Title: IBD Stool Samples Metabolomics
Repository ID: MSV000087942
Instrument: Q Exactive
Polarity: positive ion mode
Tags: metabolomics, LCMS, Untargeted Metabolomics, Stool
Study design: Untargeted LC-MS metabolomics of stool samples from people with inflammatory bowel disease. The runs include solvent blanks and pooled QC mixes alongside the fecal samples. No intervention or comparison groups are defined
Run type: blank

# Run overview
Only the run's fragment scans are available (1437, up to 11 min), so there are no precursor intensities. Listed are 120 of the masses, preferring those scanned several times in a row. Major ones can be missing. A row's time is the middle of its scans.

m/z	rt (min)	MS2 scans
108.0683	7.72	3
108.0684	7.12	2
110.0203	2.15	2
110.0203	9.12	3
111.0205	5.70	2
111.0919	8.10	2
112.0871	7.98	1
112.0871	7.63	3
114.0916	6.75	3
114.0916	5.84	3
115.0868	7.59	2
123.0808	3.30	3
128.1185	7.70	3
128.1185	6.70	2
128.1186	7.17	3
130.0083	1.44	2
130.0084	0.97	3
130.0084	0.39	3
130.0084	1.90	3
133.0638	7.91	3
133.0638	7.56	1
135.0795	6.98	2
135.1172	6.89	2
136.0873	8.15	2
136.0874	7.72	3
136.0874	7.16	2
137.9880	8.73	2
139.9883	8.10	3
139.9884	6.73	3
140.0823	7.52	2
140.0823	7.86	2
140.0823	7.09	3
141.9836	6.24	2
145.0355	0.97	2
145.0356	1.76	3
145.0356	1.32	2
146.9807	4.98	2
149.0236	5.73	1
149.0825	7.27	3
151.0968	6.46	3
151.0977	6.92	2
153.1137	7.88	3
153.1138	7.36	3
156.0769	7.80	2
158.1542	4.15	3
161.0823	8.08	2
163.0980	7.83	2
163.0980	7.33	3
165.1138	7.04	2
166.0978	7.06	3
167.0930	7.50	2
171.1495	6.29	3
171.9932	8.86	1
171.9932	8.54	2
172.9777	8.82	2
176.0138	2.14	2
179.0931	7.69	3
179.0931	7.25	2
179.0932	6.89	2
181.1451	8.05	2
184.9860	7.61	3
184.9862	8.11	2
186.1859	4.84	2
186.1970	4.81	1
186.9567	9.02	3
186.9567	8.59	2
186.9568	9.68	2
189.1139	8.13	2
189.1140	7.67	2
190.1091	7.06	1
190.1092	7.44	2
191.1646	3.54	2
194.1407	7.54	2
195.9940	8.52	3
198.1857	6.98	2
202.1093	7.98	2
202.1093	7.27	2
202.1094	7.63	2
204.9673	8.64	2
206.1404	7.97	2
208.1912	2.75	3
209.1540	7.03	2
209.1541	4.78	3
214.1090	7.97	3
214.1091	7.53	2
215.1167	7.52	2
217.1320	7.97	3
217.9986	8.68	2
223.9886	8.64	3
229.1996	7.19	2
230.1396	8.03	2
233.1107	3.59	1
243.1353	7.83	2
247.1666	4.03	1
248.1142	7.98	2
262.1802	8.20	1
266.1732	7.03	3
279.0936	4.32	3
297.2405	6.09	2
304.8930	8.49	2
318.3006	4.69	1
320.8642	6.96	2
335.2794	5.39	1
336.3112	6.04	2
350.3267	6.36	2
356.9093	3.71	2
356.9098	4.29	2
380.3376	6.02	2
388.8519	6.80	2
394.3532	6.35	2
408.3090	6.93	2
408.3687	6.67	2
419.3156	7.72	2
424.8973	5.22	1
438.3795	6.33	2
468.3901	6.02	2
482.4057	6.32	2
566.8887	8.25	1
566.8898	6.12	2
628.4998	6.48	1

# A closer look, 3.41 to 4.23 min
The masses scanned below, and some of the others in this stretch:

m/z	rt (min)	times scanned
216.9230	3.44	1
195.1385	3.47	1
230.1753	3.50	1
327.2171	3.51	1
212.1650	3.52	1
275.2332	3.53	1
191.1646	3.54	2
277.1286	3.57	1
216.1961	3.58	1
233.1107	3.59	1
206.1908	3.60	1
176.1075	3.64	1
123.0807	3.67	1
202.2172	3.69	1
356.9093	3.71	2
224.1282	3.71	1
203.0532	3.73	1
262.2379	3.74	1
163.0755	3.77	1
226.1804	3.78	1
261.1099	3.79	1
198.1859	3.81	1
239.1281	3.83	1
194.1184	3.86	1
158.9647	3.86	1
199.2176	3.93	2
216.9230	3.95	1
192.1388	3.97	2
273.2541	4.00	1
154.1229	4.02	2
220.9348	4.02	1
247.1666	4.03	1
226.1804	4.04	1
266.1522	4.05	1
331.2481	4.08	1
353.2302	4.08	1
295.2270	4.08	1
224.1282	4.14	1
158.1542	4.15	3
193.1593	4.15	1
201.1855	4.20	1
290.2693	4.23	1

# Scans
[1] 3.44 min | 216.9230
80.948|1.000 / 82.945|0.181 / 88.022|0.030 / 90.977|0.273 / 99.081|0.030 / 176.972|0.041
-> Likely salt cluster ion: C2O2ClF3Na3+.

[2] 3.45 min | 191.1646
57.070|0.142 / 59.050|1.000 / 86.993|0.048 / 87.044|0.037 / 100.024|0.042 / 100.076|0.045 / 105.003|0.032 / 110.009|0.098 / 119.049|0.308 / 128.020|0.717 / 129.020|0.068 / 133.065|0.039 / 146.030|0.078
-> C10H23O3+; most likely C10H22O3 as [M+H]+. No structure assigned. Class: Organooxygen compounds.
Peaks:
57.070 = C4H9+ (C6H14O3 lost)
59.050 = C3H7O+ (C7H16O2 lost)
Possible structures for C10H22O3 [M+H]+ (probability):
0.27 1-(1-butoxypropan-2-yloxy)propan-2-ol, CCCCOCC(C)OCC(C)O
0.05 2-(2-butoxypropoxy)propan-1-ol, CCCCOC(C)COC(C)CO
0.03 3-(3-butoxypropoxy)propan-1-ol, CCCCOCCCOCCCO (in silico)
0.03 1-(2-butoxypropoxy)propan-2-ol, CCCCOC(C)COCC(C)O
0.62 other

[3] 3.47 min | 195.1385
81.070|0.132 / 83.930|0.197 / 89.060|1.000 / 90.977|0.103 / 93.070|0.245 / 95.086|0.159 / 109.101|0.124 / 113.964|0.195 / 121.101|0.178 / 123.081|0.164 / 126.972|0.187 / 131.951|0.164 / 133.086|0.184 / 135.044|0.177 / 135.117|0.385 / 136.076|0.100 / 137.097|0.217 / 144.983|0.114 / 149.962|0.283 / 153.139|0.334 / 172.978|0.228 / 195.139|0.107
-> C12H19O2+; most likely C12H18O2 as [M+H]+. No structure assigned.
Peaks:
81.070 = C6H9+ (C6H10O2 lost)
93.070 = C7H9+ (C5H10O2 lost)
95.086 = C7H11+ (C5H8O2 lost)
109.101 = C8H13+ (C4H6O2 lost)
121.101 = C9H13+ (C3H6O2 lost)
123.081 = C8H11O+ (C4H8O lost)
135.117 = C10H15+ (C2H4O2 lost)
137.097 = C9H13O+ (C3H6O lost)
195.139 = C12H19O2+ (precursor)
Possible structures for C12H18O2 [M+H]+ (probability):
0.12 C=C(C)C1CC=C(C)C(OC(C)=O)C1
0.88 other

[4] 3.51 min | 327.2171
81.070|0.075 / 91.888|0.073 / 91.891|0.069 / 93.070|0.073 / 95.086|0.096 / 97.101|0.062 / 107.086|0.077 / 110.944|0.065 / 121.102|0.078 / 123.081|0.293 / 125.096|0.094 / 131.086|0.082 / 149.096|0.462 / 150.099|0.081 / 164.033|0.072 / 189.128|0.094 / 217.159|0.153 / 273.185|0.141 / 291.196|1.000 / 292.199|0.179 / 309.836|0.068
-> C18H31O5+; most likely C18H30O5 as [M+H]+. No structure assigned.
Peaks:
81.070 = C6H9+
93.070 = C7H9+
95.086 = C7H11+
97.101 = C7H13+
107.086 = C8H11+
121.102 = C9H13+
123.081 = C8H11O+
125.096 = C8H13O+
131.086 = C10H11+
149.096 = C10H13O+ (C8H18O4 lost)
217.159 = C15H21O+
273.185 = C18H25O2+ (3 H2O lost)
291.196 = C18H27O3+ (2 H2O lost)

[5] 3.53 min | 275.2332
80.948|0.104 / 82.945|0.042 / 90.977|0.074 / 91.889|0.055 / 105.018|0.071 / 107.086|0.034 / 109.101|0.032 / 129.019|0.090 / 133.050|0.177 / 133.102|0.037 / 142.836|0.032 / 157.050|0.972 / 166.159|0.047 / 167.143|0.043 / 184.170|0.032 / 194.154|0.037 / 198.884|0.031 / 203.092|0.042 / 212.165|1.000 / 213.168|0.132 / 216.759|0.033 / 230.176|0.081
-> Unassigned.

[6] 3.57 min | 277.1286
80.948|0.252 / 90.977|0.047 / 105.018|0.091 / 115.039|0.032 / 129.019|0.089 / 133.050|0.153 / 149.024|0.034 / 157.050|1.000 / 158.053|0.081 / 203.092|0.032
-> [M+H]+ of C12H20O7, probably Triethyl citrate, CCOC(=O)CC(O)(CC(=O)OCC)C(=O)OCC. Class: Carboxylic acids and derivatives.
Peaks:
105.018 = C3H5O4+ (C9H16O3 lost)
129.019 = C5H5O4+ (C7H16O3 lost)
133.050 = C5H9O4+ (C7H12O3 lost)
157.050 = C7H9O4+ (C5H12O3 lost)
Possible structures for C12H20O7 [M+H]+ (probability):
0.85 Triethyl citrate, CCOC(=O)CC(O)(CC(=O)OCC)C(=O)OCC
0.15 other

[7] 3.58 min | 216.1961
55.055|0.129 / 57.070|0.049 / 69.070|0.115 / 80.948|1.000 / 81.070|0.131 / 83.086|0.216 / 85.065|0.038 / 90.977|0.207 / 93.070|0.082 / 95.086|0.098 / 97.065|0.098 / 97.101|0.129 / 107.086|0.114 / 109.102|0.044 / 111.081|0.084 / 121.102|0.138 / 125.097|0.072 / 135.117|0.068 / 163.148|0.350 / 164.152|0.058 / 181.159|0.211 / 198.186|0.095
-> The ion is C12H26NO2+.
Peaks:
55.055 = C4H7+ (C8H19NO2 lost)
57.070 = C4H9+ (C8H17NO2 lost)
69.070 = C5H9+ (C7H17NO2 lost)
81.070 = C6H9+
83.086 = C6H11+ (C6H15NO2 lost)
93.070 = C7H9+
95.086 = C7H11+
97.065 = C6H9O+
97.101 = C7H13+ (C5H13NO2 lost)
107.086 = C8H11+
109.102 = C8H13+
111.081 = C7H11O+
121.102 = C9H13+
135.117 = C10H15+
163.148 = C12H19+ (2 H2O + NH3 lost)
181.159 = C12H21O+ (H2O + NH3 lost)
198.186 = C12H24NO+ (H2O lost)

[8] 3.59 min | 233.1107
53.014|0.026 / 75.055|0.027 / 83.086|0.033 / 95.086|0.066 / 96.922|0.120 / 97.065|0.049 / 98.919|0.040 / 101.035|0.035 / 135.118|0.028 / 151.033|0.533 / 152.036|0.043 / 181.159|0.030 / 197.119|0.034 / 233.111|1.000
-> C13H17N2S+; most likely C13H16N2S as [M+H]+. No structure assigned.
Peaks:
53.014 = C2HN2+ (C11H16S lost)
83.086 = C6H11+ (C7H6N2S lost)
95.086 = C7H11+ (C6H6N2S lost)
135.118 = C10H15+ (C3H2N2S lost)
151.033 = C7H7N2S+ (C6H10 lost)
233.111 = C13H17N2S+ (precursor)

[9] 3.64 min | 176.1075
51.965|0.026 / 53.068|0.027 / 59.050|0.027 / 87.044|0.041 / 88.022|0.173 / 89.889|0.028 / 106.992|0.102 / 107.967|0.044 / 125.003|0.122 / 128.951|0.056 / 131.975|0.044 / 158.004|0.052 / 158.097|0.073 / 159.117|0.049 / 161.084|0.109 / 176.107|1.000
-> The ion is C11H14NO+. A better scan would help confirm this.

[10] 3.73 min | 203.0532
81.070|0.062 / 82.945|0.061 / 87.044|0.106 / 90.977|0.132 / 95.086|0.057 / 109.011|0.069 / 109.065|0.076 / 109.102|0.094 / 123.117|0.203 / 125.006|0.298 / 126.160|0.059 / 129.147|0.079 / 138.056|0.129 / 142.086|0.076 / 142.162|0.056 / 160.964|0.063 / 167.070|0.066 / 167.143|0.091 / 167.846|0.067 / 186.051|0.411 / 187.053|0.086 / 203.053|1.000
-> Best structure, with high confidence: Diphenylsulfoxide, [O-][S+](c1ccccc1)c1ccccc1 (C12H10OS, [M+H]+).

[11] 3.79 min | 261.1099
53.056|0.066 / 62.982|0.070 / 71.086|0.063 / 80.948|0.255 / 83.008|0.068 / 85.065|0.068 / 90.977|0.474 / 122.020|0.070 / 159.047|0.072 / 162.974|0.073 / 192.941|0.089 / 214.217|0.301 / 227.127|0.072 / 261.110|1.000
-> The ion is C13H18NaO4+. This ion alone may not settle the call. Some main peaks are unassigned, so the spectrum may be mixed.

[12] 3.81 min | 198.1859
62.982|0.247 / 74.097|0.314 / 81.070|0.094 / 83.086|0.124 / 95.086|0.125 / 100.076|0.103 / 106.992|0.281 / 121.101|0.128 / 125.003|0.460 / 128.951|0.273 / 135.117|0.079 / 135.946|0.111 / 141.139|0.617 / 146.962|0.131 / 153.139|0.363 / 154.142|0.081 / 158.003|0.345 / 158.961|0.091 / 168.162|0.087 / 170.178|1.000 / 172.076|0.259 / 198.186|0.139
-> Ion formula probably C12H24NO+. The call may need more than this one scan. Some main peaks are unassigned, so the spectrum may be mixed.

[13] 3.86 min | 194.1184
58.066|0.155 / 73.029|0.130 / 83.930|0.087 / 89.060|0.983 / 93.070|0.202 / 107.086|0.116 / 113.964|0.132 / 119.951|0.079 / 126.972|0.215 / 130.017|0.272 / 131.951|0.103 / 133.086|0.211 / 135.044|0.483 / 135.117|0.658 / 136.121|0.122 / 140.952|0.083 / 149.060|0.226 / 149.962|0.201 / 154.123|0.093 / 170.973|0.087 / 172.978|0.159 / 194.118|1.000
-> Ion formula probably C11H16NO2+. The call may need more than this one scan.
Peaks:
58.066 = C3H8N+ (C8H8O2 lost)
73.029 = C3H5O2+ (C8H11N lost)
93.070 = C7H9+ (C4H7NO2 lost)
107.086 = C8H11+ (C3H5NO2 lost)
135.044 = C8H7O2+ (C3H9N lost)
135.117 = C10H15+ (CHNO2 lost)
149.060 = C9H9O2+ (C2H7N lost)
194.118 = C11H16NO2+ (precursor)
Possible structures (probability):
0.18 (3-carboxyphenyl)methyl-trimethylazanium, C[N+](C)(C)Cc1cccc(C(=O)O)c1 as [M]+
0.09 (4-carboxyphenyl)methyl-trimethylazanium, C[N+](C)(C)Cc1ccc(C(=O)O)cc1 as [M]+
0.04 1,3-Benzodioxolylbutanamine, CCC(N)Cc1ccc2c(c1)OCO2 as [M+H]+
0.69 other

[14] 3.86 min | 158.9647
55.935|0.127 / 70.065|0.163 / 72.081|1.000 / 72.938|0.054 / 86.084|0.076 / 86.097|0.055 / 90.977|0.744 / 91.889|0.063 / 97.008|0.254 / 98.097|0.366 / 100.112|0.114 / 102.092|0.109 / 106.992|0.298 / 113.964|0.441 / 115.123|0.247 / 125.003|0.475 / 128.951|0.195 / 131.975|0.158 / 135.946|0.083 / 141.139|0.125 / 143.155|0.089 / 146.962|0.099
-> No annotation.

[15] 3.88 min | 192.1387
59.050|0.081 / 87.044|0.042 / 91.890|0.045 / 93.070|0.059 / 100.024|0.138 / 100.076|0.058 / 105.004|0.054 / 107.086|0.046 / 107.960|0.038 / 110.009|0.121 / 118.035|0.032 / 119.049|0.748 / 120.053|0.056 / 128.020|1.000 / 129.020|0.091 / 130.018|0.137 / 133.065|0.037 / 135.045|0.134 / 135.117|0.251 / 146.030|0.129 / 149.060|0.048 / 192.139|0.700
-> Ion formula probably C12H18NO+.

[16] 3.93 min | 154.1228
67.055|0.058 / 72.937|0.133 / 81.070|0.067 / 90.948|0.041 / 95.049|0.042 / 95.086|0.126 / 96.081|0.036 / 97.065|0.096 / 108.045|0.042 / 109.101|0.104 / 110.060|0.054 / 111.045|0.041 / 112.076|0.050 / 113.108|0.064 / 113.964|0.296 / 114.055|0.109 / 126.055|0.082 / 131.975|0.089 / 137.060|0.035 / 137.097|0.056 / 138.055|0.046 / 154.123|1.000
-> Ion formula probably C9H16NO+. A better scan would help confirm this.

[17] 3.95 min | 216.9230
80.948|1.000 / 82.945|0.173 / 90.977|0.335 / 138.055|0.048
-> Likely salt cluster ion: C2O2ClF3Na3+.

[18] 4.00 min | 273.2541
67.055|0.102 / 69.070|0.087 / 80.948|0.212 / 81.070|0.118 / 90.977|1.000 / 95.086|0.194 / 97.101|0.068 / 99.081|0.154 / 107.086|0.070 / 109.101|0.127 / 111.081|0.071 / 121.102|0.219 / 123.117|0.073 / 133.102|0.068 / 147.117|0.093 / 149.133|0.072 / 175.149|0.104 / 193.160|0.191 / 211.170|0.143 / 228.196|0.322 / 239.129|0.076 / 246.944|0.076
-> Neutral losses: C2H7N to 228.196. By mass alone: 123.117 C9H15+, 109.101 C8H13+, 99.081 C6H11O+, 97.101 C7H13+, 95.086 C7H11+, 81.070 C6H9+, 69.070 C5H9+, 67.055 C5H7+.

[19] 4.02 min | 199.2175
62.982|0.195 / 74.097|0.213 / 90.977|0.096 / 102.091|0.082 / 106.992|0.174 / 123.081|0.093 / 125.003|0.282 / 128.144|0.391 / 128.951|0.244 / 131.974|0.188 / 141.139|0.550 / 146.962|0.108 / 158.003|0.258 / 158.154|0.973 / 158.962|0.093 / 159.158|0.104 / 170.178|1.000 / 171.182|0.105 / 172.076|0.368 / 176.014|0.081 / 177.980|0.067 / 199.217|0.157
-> By mass alone: 141.139 C8H17N2+, 128.144 C8H18N+, 74.097 C4H12N+.

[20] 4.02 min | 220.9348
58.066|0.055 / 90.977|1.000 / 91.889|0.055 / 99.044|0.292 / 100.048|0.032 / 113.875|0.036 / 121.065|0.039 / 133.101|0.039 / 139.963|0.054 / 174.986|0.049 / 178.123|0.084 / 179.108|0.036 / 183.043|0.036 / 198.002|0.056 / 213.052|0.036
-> Reads as inorganic or metal-containing ion.

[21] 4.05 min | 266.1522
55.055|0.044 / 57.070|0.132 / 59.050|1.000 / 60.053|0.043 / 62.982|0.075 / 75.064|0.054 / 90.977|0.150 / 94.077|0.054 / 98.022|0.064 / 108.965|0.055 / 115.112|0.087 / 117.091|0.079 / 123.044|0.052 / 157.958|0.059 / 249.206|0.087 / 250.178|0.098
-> Ion formula probably C13H25KNO2+. This ion alone may not settle the call.
Peaks:
55.055 = C4H7+
57.070 = C4H9+
59.050 = C3H7O+
115.112 = C7H15O+ (C6H10KNO lost)
117.091 = C6H13O2+ (C7H12KN lost)

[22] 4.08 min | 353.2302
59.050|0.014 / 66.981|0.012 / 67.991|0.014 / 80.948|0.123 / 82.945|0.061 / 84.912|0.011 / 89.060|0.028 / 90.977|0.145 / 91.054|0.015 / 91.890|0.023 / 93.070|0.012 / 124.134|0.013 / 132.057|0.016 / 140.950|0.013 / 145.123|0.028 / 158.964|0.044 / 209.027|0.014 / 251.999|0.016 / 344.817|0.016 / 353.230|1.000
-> Ion formula probably C18H34NaO5+. A better scan would help confirm this.

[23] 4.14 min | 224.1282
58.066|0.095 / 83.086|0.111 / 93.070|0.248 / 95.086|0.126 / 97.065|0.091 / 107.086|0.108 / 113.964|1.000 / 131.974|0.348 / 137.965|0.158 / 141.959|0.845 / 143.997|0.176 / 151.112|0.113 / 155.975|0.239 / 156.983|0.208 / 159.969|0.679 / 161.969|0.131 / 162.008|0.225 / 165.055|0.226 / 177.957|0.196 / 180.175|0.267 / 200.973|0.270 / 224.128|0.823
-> Ion formula probably C12H18NO3+. The call may need more than this one scan. Some main peaks are unassigned, so the spectrum may be mixed.

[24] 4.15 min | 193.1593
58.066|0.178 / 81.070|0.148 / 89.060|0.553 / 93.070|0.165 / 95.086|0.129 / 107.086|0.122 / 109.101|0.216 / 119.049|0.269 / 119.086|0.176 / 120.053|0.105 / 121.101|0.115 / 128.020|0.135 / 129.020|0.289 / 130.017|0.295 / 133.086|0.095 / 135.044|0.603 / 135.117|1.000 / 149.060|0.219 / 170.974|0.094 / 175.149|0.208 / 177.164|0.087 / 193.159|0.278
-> Ion formula probably C13H21O+. Possibly formed in the source.

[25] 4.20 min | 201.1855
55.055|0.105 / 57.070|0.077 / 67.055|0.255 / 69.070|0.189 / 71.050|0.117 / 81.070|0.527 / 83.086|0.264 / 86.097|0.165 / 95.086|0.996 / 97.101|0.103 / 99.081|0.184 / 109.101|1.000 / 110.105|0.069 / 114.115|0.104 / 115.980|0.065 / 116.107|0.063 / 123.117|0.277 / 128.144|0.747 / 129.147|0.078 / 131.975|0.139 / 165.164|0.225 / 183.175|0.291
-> Neutral losses: H2O to 183.175, 2 H2O to 165.164. By mass alone: 128.144 C8H18N+, 99.081 C6H11O+, 97.101 C7H13+, 83.086 C6H11+, 71.050 C4H7O+, 69.070 C5H9+, 57.070 C4H9+, 55.055 C4H7+.

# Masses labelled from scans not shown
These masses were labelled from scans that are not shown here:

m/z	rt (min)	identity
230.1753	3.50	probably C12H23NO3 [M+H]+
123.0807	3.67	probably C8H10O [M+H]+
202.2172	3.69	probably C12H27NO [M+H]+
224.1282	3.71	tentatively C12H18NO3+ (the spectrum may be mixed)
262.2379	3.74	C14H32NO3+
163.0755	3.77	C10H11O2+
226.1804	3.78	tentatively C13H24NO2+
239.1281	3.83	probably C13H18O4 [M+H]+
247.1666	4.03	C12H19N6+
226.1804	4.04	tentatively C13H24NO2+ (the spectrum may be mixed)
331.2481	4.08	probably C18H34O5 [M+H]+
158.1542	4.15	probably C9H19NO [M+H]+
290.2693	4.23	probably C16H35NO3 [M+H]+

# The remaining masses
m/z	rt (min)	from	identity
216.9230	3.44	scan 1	probably a salt cluster ion
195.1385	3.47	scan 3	probably C12H18O2 [M+H]+
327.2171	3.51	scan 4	probably C18H30O5 [M+H]+
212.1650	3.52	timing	probably [M+NH4]+ of the molecule that gives 195.1385 (C12H18O2)
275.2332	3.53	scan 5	unlabelled
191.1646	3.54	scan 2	probably C10H22O3 [M+H]+
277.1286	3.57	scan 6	likely Triethyl citrate, C12H20O7 [M+H]+, usually a lab contaminant
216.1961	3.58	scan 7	C12H26NO2+
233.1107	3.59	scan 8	probably C13H16N2S [M+H]+
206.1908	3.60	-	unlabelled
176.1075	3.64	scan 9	probably C11H14NO+
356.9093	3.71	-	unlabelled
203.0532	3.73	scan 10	likely Diphenylsulfoxide, C12H10OS [M+H]+, usually a lab contaminant
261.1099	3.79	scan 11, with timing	probably [M+Na]+ of the molecule that gives 239.1281 (C13H18O4)
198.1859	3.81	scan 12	tentatively C12H24NO+ (the spectrum may be mixed)
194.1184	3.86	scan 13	tentatively C11H16NO2+
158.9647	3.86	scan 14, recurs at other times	unlabelled (perhaps background, or a peak's tail)
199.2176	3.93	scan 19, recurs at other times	unlabelled (perhaps background, or a peak's tail)
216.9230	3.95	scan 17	probably a salt cluster ion
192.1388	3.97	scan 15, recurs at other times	tentatively C12H18NO+ (perhaps background, or a peak's tail)
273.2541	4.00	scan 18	unlabelled
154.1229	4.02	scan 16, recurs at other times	tentatively C9H16NO+ (perhaps background, or a peak's tail)
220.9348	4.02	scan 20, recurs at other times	probably an inorganic or metal-containing ion (perhaps background, or a peak's tail)
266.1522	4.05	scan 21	tentatively C13H25KNO2+
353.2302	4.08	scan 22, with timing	probably [M+Na]+ of the molecule that gives 331.2481 (C18H34O5)
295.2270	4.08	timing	probably [M+H-2H2O]+ of the molecule that gives 331.2481 (C18H34O5)
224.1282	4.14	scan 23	tentatively C12H18NO3+ (the spectrum may be mixed)
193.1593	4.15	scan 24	tentatively C13H21O+
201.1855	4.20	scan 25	unlabelled

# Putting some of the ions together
- At 3.47 min, 2 masses probably come from one molecule, C12H18O2: 195.1385 [M+H]+ and 212.1650 [M+NH4]+.
- At 3.83 min, 2 masses probably come from one molecule, C13H18O4: 239.1281 [M+H]+ and 261.1099 [M+Na]+.
- At 4.08 min, 3 masses probably come from one molecule, C18H34O5: 331.2481 [M+H]+, 353.2302 [M+Na]+ and 295.2270 [M+H-2H2O]+.